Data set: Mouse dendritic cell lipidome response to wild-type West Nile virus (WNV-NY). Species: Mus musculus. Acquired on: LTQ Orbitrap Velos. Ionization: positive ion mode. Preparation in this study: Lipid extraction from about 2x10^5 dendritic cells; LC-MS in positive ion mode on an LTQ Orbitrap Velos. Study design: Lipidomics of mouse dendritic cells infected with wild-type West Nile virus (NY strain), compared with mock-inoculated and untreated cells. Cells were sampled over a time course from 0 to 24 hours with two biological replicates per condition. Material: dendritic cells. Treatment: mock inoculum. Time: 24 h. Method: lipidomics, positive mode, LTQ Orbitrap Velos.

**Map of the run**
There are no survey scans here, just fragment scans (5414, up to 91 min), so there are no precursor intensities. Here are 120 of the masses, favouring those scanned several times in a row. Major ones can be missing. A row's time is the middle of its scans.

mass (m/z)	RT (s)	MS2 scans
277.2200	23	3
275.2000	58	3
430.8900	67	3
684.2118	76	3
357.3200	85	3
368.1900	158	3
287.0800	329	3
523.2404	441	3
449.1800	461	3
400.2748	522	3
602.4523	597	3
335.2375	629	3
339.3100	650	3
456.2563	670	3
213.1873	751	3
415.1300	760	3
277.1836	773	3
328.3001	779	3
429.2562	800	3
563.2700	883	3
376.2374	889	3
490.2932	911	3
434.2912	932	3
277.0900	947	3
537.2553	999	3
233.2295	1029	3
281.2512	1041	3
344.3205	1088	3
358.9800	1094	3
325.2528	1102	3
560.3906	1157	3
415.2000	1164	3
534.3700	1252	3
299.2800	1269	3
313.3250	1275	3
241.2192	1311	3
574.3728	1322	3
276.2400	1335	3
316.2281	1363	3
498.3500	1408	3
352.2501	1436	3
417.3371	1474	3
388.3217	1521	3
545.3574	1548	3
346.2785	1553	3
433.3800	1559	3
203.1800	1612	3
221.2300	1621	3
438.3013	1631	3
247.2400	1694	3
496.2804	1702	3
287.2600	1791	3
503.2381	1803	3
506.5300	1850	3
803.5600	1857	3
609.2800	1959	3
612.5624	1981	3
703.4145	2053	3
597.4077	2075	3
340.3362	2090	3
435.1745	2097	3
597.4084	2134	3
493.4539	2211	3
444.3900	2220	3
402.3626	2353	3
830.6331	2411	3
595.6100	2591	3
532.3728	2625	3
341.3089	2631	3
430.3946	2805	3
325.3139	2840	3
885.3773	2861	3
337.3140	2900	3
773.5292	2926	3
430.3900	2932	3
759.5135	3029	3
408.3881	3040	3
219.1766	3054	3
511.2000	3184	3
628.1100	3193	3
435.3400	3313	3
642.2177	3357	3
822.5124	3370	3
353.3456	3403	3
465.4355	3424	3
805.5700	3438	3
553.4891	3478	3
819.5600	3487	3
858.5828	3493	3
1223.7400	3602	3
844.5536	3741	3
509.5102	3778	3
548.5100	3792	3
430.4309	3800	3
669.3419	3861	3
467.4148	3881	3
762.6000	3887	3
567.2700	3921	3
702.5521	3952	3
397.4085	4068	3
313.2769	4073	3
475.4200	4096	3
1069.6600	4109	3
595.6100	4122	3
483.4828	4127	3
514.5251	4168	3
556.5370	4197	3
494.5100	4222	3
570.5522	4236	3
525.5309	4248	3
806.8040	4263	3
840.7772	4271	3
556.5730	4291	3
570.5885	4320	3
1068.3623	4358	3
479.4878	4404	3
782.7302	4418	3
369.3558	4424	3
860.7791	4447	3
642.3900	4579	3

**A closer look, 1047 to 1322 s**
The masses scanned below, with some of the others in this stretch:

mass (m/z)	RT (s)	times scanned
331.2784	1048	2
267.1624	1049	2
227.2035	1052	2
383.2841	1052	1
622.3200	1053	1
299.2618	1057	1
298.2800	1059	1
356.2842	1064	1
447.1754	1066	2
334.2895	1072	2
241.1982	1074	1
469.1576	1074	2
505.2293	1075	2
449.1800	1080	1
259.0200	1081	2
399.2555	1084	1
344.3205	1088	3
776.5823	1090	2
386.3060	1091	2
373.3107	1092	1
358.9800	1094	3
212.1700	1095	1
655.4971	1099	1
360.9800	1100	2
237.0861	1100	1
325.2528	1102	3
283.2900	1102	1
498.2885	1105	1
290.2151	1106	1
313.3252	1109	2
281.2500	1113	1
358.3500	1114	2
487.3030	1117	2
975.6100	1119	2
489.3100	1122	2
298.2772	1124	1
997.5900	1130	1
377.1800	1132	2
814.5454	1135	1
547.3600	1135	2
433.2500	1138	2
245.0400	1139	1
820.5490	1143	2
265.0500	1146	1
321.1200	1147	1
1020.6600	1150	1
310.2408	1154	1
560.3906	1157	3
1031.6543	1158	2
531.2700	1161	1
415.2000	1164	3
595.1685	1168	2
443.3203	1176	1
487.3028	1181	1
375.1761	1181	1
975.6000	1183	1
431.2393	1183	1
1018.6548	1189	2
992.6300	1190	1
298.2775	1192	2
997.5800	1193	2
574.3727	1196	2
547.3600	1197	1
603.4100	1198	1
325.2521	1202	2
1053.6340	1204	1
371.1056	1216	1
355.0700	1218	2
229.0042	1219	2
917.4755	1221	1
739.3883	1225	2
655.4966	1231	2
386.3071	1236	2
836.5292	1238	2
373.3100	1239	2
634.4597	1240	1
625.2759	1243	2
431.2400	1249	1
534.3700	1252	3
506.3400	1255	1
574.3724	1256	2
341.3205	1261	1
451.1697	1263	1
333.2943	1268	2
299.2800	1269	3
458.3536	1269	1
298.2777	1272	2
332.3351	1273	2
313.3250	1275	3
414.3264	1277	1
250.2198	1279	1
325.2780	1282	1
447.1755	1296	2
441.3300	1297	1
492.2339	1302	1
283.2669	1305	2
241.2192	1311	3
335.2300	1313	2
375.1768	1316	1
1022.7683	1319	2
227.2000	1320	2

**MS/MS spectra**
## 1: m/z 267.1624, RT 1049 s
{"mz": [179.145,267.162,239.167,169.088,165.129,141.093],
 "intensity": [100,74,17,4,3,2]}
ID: The ion is C15H23O4+. Confidence 0.99.
Peak formulas, by exact mass: m/z 267.162 C15H23O4+ (precursor); m/z 239.167 C14H23O3+ (loss of CO); m/z 179.145 C12H19O+ (loss of C3H4O3)

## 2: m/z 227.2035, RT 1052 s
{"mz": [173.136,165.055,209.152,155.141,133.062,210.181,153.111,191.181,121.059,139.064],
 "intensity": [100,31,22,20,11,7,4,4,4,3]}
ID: The ion is C14H27O2+. A better scan would help confirm this. Much of the strong signal is not assigned to this ion.

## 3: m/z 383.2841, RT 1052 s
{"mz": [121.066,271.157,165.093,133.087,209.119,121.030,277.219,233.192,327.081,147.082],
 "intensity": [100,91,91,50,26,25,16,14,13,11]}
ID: [M+H]+ of C22H38O5; a weak lead is Triton X-45(n=4), CC(C)(C)CC(C)(C)c1ccc(OCCOCCOCCOCCO)cc1 or something close to it. Confidence 0.52.
Chance of each structure for C22H38O5 [M+H]+: Triton X-45(n=4), CC(C)(C)CC(C)(C)c1ccc(OCCOCCOCCOCCO)cc1: 43%; none of these: 57%
Peak formulas, by exact mass: m/z 277.219 C18H29O2+ (loss of C4H10O3); m/z 271.157 C14H23O5+ (loss of C8H16); m/z 233.192 C16H25O+ (loss of C6H14O4); m/z 209.119 C12H17O3+ (loss of C10H22O2); m/z 165.093 C10H13O2+; m/z 147.082 C10H11O+; m/z 121.066 C8H9O+; m/z 121.030 C7H5O2+

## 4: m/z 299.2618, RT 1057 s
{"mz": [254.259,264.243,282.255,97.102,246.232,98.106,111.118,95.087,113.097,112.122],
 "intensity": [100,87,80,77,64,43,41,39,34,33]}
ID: Low-mass fragments fit 97.102 C7H13+, 95.087 C7H11+.

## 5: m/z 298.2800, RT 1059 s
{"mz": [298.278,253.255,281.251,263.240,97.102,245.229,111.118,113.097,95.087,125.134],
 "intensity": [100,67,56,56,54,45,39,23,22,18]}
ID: Low-mass fragments fit 97.102 C7H13+, 95.087 C7H11+.

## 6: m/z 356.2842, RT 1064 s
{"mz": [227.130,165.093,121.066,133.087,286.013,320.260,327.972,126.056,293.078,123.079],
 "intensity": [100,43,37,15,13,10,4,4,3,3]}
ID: [M+NH4]+ of C20H34O4; a weak lead is CC(C)(C)CC(C)(C)c1ccc(OCCOCCOCCO)cc1 or something close to it. Confidence 0.52.
Chance of each structure for C20H34O4 [M+NH4]+: CC(C)(C)CC(C)(C)c1ccc(OCCOCCOCCO)cc1: 37%; CCCCCC(C)(C)c1ccc(OCCOCCOCCO)cc1: 6%; none of these: 57%
Peak formulas, by exact mass: m/z 227.130 C12H19O4+ (loss of C8H19N); m/z 165.093 C10H13O2+; m/z 121.066 C8H9O+

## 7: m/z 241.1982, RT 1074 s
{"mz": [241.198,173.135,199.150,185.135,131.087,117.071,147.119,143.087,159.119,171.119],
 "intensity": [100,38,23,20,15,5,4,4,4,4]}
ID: The ion is C18H25+. Confidence 0.99.
Peak formulas, by exact mass: m/z 241.198 C18H25+ (precursor); m/z 199.150 C15H19+ (loss of C3H6); m/z 185.135 C14H17+ (loss of C4H8); m/z 173.135 C13H17+ (loss of C5H8); m/z 171.119 C13H15+ (loss of C5H10); m/z 159.119 C12H15+ (loss of C6H10); m/z 147.119 C11H15+ (loss of C7H10); m/z 143.087 C11H11+ (loss of C7H14); m/z 131.087 C10H11+ (loss of C8H14); m/z 117.071 C9H9+ (loss of C9H16)

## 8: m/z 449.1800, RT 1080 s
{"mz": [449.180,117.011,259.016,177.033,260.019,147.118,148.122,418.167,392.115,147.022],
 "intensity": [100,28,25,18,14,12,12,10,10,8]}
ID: Low-mass fragments fit 147.118 C11H15+.

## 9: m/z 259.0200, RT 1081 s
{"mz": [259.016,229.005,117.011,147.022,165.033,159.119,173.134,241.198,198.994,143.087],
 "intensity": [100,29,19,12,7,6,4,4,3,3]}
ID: Unknown.

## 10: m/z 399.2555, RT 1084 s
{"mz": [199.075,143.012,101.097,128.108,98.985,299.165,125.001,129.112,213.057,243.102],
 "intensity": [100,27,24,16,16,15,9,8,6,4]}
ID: Likely Tri(butoxyethyl)phosphate, CCCCOCCOP(=O)(OCCOCCCC)OCCOCCCC or a close isomer (C18H39O7P, [M+H]+). Confidence 0.88.
Chance of each structure for C18H39O7P [M+H]+: Tri(butoxyethyl)phosphate, CCCCOCCOP(=O)(OCCOCCCC)OCCOCCCC: 45%; none of these: 55%
Peak formulas, by exact mass: m/z 299.165 C12H28O6P+ (loss of C6H12O); m/z 243.102 C8H20O6P+ (loss of C10H20O); m/z 199.075 C6H16O5P+; m/z 143.012 C2H8O5P+; m/z 125.001 C2H6O4P+; m/z 101.097 C6H13O+; m/z 98.985 H4O4P+

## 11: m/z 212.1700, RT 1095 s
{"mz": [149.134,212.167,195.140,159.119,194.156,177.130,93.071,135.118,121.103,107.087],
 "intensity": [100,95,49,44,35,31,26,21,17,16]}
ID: Unassigned.

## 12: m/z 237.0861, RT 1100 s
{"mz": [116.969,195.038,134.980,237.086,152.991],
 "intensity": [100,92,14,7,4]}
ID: Likely calcium adduct ion: CaC8H21O3S+. Confidence 0.93.

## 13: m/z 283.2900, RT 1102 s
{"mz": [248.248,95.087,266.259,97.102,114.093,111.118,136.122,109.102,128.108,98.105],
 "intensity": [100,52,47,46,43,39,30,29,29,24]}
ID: No confident match or formula.

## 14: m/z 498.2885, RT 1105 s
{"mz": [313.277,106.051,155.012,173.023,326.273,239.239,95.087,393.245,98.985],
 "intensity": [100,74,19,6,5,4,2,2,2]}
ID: [M+H]+ of LPS 16:0, C22H44NO9P. Confidence 0.92.
Peak formulas, by exact mass: m/z 326.273 C19H36NO3+ (loss of C3H9O6P); m/z 313.277 C19H37O3+ (loss of C3H8NO6P); m/z 239.239 C16H31O+; m/z 173.023 C3H10O6P+; m/z 155.012 C3H8O5P+; m/z 106.051 C3H8NO3+

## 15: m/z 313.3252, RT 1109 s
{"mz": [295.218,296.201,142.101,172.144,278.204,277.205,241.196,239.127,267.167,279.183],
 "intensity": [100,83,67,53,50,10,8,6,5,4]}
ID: The ion is C19H41N2O+. A better scan would help confirm this. Much of the strong signal is not assigned to this ion.

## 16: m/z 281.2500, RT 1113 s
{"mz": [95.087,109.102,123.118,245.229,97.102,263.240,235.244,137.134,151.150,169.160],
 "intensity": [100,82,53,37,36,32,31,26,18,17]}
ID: The ion is C18H33O2+. Confidence 1.00.
Peak formulas, by exact mass: m/z 263.240 C18H31O+ (loss of H2O); m/z 245.229 C18H29+ (loss of 2 H2O); m/z 235.244 C17H31+ (loss of CH2O2); m/z 169.160 C11H21O+ (loss of C7H12O); m/z 151.150 C11H19+ (loss of C7H14O2); m/z 137.134 C10H17+ (loss of C8H16O2); m/z 123.118 C9H15+ (loss of C9H18O2); m/z 109.102 C8H13+ (loss of C10H20O2); m/z 97.102 C7H13+ (loss of C11H20O2); m/z 95.087 C7H11+ (loss of C11H22O2)

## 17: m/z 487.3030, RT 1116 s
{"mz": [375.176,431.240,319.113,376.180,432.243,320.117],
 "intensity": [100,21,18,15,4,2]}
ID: Ion C29H44O4P+, likely [M+H]+ of C29H43O4P; structure open. Confidence 0.92. Likely class: Organic phosphoric acids and derivatives.
Chance of each structure for C29H43O4P [M+H]+: CC(C)(C)c1cc2c(c(C(C)(C)C)c1)OP(=O)(O)Oc1c(cc(C(C)(C)C)cc1C(C)(C)C)C2: 53%; CC(C)(C)c1ccc2c(C(C)(C)C)c1Cc1c(C(C)(C)C)ccc(c1C(C)(C)C)OP(=O)(O)O2: 4%; COP1(=O)Oc2c(cc(C(C)(C)C)cc2C(C)(C)C)-c2cc(C(C)(C)C)cc(C(C)(C)C)c2O1: 4%; CC(C)(C)c1cc2c(c(C(C)(C)C)c1)Cc1c(cc(C(C)(C)C)cc1C(C)(C)C)OP(=O)(O)O2: 4%; none of these: 35%
Peak formulas, by exact mass: m/z 431.240 C25H36O4P+ (loss of C4H8); m/z 375.176 C21H28O4P+ (loss of C8H16); m/z 319.113 C17H20O4P+ (loss of C12H24)

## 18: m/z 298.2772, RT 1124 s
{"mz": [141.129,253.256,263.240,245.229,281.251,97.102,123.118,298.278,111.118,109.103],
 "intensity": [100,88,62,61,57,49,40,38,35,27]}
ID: The ion is C18H36NO2+. Confidence 0.98.
Peak formulas, by exact mass: m/z 298.278 C18H36NO2+ (precursor); m/z 281.251 C18H33O2+ (loss of NH3); m/z 263.240 C18H31O+ (loss of H2O + NH3); m/z 253.256 C17H33O+ (loss of CH3NO); m/z 245.229 C18H29+ (loss of 2 H2O + NH3); m/z 141.129 C9H17O+ (loss of C9H19NO); m/z 123.118 C9H15+ (loss of C9H21NO2); m/z 111.118 C8H15+ (loss of C10H21NO2); m/z 109.103 C8H13+ (loss of C10H23NO2); m/z 97.102 C7H13+

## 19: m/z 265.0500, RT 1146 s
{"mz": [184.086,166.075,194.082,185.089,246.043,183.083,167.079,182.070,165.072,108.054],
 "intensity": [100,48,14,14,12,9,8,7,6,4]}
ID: Candidate ion formulas, none certain: C8H13N2O6S+, score 0.10.

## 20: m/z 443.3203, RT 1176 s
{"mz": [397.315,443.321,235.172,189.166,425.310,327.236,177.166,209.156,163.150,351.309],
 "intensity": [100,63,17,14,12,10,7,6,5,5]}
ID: The ion is C28H43O4+. Confidence 1.00.
Peak formulas, by exact mass: m/z 443.321 C28H43O4+ (precursor); m/z 425.310 C28H41O3+ (loss of H2O); m/z 397.315 C27H41O2+ (loss of CH2O2); m/z 351.309 C26H39+ (loss of C2H4O4); m/z 327.236 C22H31O2+ (loss of C6H12O2); m/z 235.172 C15H23O2+; m/z 209.156 C13H21O2+; m/z 189.166 C14H21+; m/z 177.166 C13H21+; m/z 163.150 C12H19+

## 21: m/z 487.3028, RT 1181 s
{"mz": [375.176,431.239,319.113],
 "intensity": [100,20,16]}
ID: Ion C29H44O4P+, likely [M+H]+ of C29H43O4P; structure open. Confidence 0.92. Likely class: Organic phosphoric acids and derivatives.
Chance of each structure for C29H43O4P [M+H]+: CC(C)(C)c1cc2c(c(C(C)(C)C)c1)OP(=O)(O)Oc1c(cc(C(C)(C)C)cc1C(C)(C)C)C2: 53%; CC(C)(C)c1ccc2c(C(C)(C)C)c1Cc1c(C(C)(C)C)ccc(c1C(C)(C)C)OP(=O)(O)O2: 4%; COP1(=O)Oc2c(cc(C(C)(C)C)cc2C(C)(C)C)-c2cc(C(C)(C)C)cc(C(C)(C)C)c2O1: 4%; CC(C)(C)c1cc2c(c(C(C)(C)C)c1)Cc1c(cc(C(C)(C)C)cc1C(C)(C)C)OP(=O)(O)O2: 4%; none of these: 35%
Peak formulas, by exact mass: m/z 431.239 C25H36O4P+ (loss of C4H8); m/z 375.176 C21H28O4P+ (loss of C8H16); m/z 319.113 C17H20O4P+ (loss of C12H24)

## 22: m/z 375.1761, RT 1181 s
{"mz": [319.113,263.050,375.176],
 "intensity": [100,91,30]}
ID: Best ion formula, uncertain: C21H28O4P+. Confidence 0.58.
Peak formulas, by exact mass: m/z 375.176 C21H28O4P+ (precursor); m/z 319.113 C17H20O4P+ (loss of C4H8); m/z 263.050 C13H12O4P+ (loss of C8H16)

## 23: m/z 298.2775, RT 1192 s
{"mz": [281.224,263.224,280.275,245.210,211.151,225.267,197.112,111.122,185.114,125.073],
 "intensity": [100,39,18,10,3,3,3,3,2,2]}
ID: The ion is C18H36NO2+. A better scan would help confirm this. Much of the strong signal is not assigned to this ion.

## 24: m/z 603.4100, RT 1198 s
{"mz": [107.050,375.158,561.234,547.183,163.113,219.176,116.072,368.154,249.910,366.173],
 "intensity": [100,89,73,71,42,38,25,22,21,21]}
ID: Low-mass fragments fit 116.072 C5H10NO2+, 107.050 C7H7O+.

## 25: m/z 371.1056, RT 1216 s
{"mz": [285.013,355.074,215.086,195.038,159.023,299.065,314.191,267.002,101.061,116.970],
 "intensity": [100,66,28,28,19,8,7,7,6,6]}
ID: Reads as siloxane background ion. Confidence 0.95.

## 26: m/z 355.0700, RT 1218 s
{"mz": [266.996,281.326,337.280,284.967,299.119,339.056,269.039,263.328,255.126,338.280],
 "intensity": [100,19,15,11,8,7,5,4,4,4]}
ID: Candidate ion formulas, none certain: C15H15O10+, score 0.14.

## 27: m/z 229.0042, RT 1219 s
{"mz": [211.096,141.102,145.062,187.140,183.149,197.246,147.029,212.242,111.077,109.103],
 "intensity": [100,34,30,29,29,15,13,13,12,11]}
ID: Unassigned.

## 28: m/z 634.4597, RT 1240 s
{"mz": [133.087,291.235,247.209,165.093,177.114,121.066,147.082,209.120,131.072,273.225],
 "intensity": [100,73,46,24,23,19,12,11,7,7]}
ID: [M+NH4]+ of C33H60O10: Nonoxynol-9, CCCCCCCCCc1ccc(OCCOCCOCCOCCOCCOCCOCCOCCOCCO)cc1, or an isomer much like it. Confidence 1.00.
Chance of each structure for C33H60O10 [M+NH4]+: Nonoxynol-9, CCCCCCCCCc1ccc(OCCOCCOCCOCCOCCOCCOCCOCCOCCO)cc1: 33%; CCC(C)CC(C)(CC)c1ccc(OCCOCCOCCOCCOCCOCCOCCOCCOCCO)cc1: 6%; CCC(C)CCC(CC)c1ccc(OCCOCCOCCOCCOCCOCCOCCOCCOCCO)cc1: 5%; CCCCCCC(C)(C)c1ccc(OCCOCCOCCOCCOCCOCCOCCOCCOCCO)cc1: 4%; none of these: 52%
Peak formulas, by exact mass: m/z 291.235 C19H31O2+; m/z 273.225 C19H29O+; m/z 247.209 C17H27O+; m/z 209.120 C12H17O3+; m/z 177.114 C8H17O4+; m/z 165.093 C10H13O2+; m/z 147.082 C10H11O+; m/z 133.087 C6H13O3+; m/z 131.072 C6H11O3+; m/z 121.066 C8H9O+

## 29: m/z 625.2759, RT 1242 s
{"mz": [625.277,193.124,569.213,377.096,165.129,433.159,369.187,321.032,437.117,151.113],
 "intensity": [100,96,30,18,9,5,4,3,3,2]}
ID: Formula only (level 4): C27H44O16, [M+H]+.
Peak formulas, by exact mass: m/z 625.277 C27H45O16+ (precursor); m/z 569.213 C23H37O16+ (loss of C4H8); m/z 433.159 C15H29O14+ (loss of C12H16O2); m/z 377.096 C11H21O14+; m/z 193.124 C12H17O2+; m/z 165.129 C11H17O+

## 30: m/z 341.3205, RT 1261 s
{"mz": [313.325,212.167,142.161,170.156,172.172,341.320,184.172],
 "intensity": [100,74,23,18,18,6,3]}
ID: Ion C20H41N2O2+, likely [M+H]+ of C20H40N2O2; structure open. Confidence 0.99.
Peak formulas, by exact mass: m/z 341.320 C20H41N2O2+ (precursor); m/z 313.325 C19H41N2O+ (loss of CO); m/z 212.167 C12H22NO2+ (loss of C8H19N); m/z 172.172 C10H22NO+ (loss of C10H19NO); m/z 170.156 C10H20NO+ (loss of C10H21NO); m/z 142.161 C9H20N+ (loss of C11H21NO2)

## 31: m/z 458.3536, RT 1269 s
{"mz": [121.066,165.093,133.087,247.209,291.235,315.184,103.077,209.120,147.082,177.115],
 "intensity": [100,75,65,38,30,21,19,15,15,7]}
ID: The ion is C25H48NO6+. Confidence 1.00. Likely class: Benzene and substituted derivatives.
Peak formulas, by exact mass: m/z 315.184 C16H27O6+ (loss of C9H21N); m/z 247.209 C17H27O+; m/z 209.120 C12H17O3+; m/z 165.093 C10H13O2+; m/z 147.082 C10H11O+; m/z 121.066 C8H9O+; m/z 103.077 C5H11O2+

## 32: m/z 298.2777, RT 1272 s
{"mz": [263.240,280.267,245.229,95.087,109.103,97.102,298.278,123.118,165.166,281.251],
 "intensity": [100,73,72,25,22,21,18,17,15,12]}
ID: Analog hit: FA 18:2 | [M+H]+ | delta +17.0265 | +H3N. Ion formula C18H36NO2+. Treat the relationship as a lead only.
Peak formulas, by exact mass: m/z 298.278 C18H36NO2+ (precursor); m/z 281.251 C18H33O2+ (loss of NH3); m/z 280.267 C18H34NO+ (loss of H2O); m/z 263.240 C18H31O+ (loss of H2O + NH3); m/z 245.229 C18H29+ (loss of 2 H2O + NH3); m/z 165.166 C12H21+ (loss of C6H15NO2); m/z 123.118 C9H15+ (loss of C9H21NO2); m/z 109.103 C8H13+ (loss of C10H23NO2); m/z 97.102 C7H13+; m/z 95.087 C7H11+

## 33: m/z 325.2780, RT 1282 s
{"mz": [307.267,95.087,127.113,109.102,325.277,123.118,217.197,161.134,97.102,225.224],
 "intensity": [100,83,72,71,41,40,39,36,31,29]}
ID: Best ion formula, uncertain: C20H37O3+. Confidence 0.61.
Peak formulas, by exact mass: m/z 325.277 C20H37O3+ (precursor); m/z 307.267 C20H35O2+ (loss of H2O); m/z 225.224 C15H29O+ (loss of C5H8O2); m/z 161.134 C12H17+; m/z 127.113 C8H15O+ (loss of C12H22O2); m/z 123.118 C9H15+; m/z 109.102 C8H13+; m/z 97.102 C7H13+; m/z 95.087 C7H11+

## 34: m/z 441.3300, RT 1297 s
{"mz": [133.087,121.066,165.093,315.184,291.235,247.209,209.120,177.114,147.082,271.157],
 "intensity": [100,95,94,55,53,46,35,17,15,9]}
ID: Low-mass fragments fit 133.087 C6H13O3+, 121.066 C8H9O+. Possible markers: 133.087 (polyethylene glycol unit).

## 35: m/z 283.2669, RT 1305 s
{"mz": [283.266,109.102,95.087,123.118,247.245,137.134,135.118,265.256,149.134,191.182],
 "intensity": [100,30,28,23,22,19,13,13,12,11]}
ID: Ion C18H35O2+, likely [M+H]+ of C18H34O2; structure open. Confidence 0.92.
Peak formulas, by exact mass: m/z 283.266 C18H35O2+ (precursor); m/z 265.256 C18H33O+ (loss of H2O); m/z 247.245 C18H31+ (loss of 2 H2O); m/z 149.134 C11H17+; m/z 137.134 C10H17+ (loss of C8H18O2); m/z 135.118 C10H15+; m/z 123.118 C9H15+ (loss of C9H20O2); m/z 109.102 C8H13+ (loss of C10H22O2); m/z 95.087 C7H11+ (loss of C11H24O2)

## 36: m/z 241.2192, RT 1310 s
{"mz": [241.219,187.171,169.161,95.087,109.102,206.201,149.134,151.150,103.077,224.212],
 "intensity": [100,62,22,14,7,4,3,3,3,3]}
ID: The ion is C15H29O2+. Confidence 0.99.
Peak formulas, by exact mass: m/z 241.219 C15H29O2+ (precursor); m/z 187.171 C11H23O2+ (loss of C4H6); m/z 169.161 C11H21O+ (loss of C4H8O); m/z 151.150 C11H19+ (loss of C4H10O2); m/z 109.102 C8H13+ (loss of C7H16O2); m/z 103.077 C5H11O2+ (loss of C10H18); m/z 95.087 C7H11+ (loss of C8H18O2)

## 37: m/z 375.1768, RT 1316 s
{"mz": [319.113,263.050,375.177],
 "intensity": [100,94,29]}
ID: Best ion formula, uncertain: C21H28O4P+. Confidence 0.58.
Peak formulas, by exact mass: m/z 375.177 C21H28O4P+ (precursor); m/z 319.113 C17H20O4P+ (loss of C4H8); m/z 263.050 C13H12O4P+ (loss of C8H16)

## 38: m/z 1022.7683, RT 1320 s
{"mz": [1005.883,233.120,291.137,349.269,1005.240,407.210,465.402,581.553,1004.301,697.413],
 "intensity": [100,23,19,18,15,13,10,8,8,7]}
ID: Best ion formula, uncertain: C51H108NO18+. A better scan would help confirm this. Much of the strong signal is not assigned to this ion.

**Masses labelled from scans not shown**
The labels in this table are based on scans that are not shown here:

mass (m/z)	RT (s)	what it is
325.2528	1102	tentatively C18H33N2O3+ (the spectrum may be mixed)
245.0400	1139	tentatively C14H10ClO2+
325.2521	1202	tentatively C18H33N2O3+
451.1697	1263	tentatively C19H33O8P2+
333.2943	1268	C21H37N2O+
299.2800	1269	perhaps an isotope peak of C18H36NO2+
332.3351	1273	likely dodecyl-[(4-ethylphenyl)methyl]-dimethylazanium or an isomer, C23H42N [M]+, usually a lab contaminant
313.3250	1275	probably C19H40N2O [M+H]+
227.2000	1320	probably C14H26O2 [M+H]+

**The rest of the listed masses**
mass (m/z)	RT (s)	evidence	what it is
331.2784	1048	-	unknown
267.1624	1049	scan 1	C15H23O4+
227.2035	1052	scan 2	probably C14H27O2+ (the spectrum may be mixed)
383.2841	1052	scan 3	tentatively Triton X-45(n=4) or an isomer, C22H38O5 [M+H]+, usually a lab contaminant
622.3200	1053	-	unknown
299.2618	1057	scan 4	unknown
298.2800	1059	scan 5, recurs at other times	unknown (perhaps background, or a peak's tail)
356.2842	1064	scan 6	tentatively CC(C)(C)CC(C)(C)c1ccc(OCCOCCOCCO)cc1 or an isomer, C20H34O4 [M+NH4]+, usually a lab contaminant
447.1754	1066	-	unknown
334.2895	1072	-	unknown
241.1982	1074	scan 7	C18H25+
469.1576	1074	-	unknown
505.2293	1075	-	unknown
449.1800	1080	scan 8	unknown
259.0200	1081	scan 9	unknown
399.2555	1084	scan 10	likely Tri(butoxyethyl)phosphate or an isomer, C18H39O7P [M+H]+, usually a lab contaminant
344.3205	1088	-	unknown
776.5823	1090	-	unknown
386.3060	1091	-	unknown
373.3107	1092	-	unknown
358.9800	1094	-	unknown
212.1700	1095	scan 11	unknown
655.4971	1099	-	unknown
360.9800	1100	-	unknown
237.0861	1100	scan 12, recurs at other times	probably a calcium adduct ion (perhaps background, or a peak's tail)
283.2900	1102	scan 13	unknown
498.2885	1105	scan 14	LPS 16:0, C22H44NO9P [M+H]+
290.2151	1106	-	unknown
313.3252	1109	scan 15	probably C19H41N2O+ (the spectrum may be mixed)
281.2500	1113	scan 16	C18H33O2+
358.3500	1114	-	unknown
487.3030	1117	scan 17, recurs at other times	probably C29H43O4P [M+H]+ (perhaps background, or a peak's tail)
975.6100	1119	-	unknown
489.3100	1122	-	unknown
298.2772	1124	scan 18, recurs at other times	C18H36NO2+ (perhaps background, or a peak's tail)
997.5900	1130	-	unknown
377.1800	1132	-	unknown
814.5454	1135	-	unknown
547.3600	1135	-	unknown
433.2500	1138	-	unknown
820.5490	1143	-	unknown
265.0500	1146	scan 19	unknown
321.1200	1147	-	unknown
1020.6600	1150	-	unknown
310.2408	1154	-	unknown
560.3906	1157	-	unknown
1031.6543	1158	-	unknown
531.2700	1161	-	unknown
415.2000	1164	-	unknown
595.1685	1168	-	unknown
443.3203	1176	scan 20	C28H43O4+
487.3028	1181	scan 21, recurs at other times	probably C29H43O4P [M+H]+ (perhaps background, or a peak's tail)
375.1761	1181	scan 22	tentatively C21H28O4P+
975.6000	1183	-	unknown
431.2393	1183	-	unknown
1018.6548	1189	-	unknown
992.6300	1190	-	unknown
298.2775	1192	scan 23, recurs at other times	probably C18H36NO2+ (the spectrum may be mixed) (perhaps background, or a peak's tail)
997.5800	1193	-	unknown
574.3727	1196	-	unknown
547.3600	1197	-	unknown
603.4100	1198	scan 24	unknown
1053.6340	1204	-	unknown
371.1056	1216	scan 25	probably a siloxane background ion
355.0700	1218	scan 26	unknown
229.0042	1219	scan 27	unknown
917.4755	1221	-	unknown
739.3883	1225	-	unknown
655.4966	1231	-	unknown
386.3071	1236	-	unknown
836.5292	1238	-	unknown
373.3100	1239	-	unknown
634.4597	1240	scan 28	Nonoxynol-9 or an isomer, C33H60O10 [M+NH4]+, usually a lab contaminant
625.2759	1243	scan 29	probably C27H44O16 [M+H]+
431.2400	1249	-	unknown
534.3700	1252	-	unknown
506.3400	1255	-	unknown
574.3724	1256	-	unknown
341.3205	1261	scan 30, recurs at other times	probably C20H40N2O2 [M+H]+ (perhaps background, or a peak's tail)
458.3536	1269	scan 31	C25H48NO6+
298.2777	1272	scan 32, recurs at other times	C18H36NO2+ (perhaps background, or a peak's tail)
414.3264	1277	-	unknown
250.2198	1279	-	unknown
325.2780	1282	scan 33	tentatively C20H37O3+
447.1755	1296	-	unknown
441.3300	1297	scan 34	unknown
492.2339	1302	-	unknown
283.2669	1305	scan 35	probably C18H34O2 [M+H]+
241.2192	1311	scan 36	C15H29O2+
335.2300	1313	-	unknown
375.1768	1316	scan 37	tentatively C21H28O4P+
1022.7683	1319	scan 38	tentatively C51H108NO18+ (the spectrum may be mixed)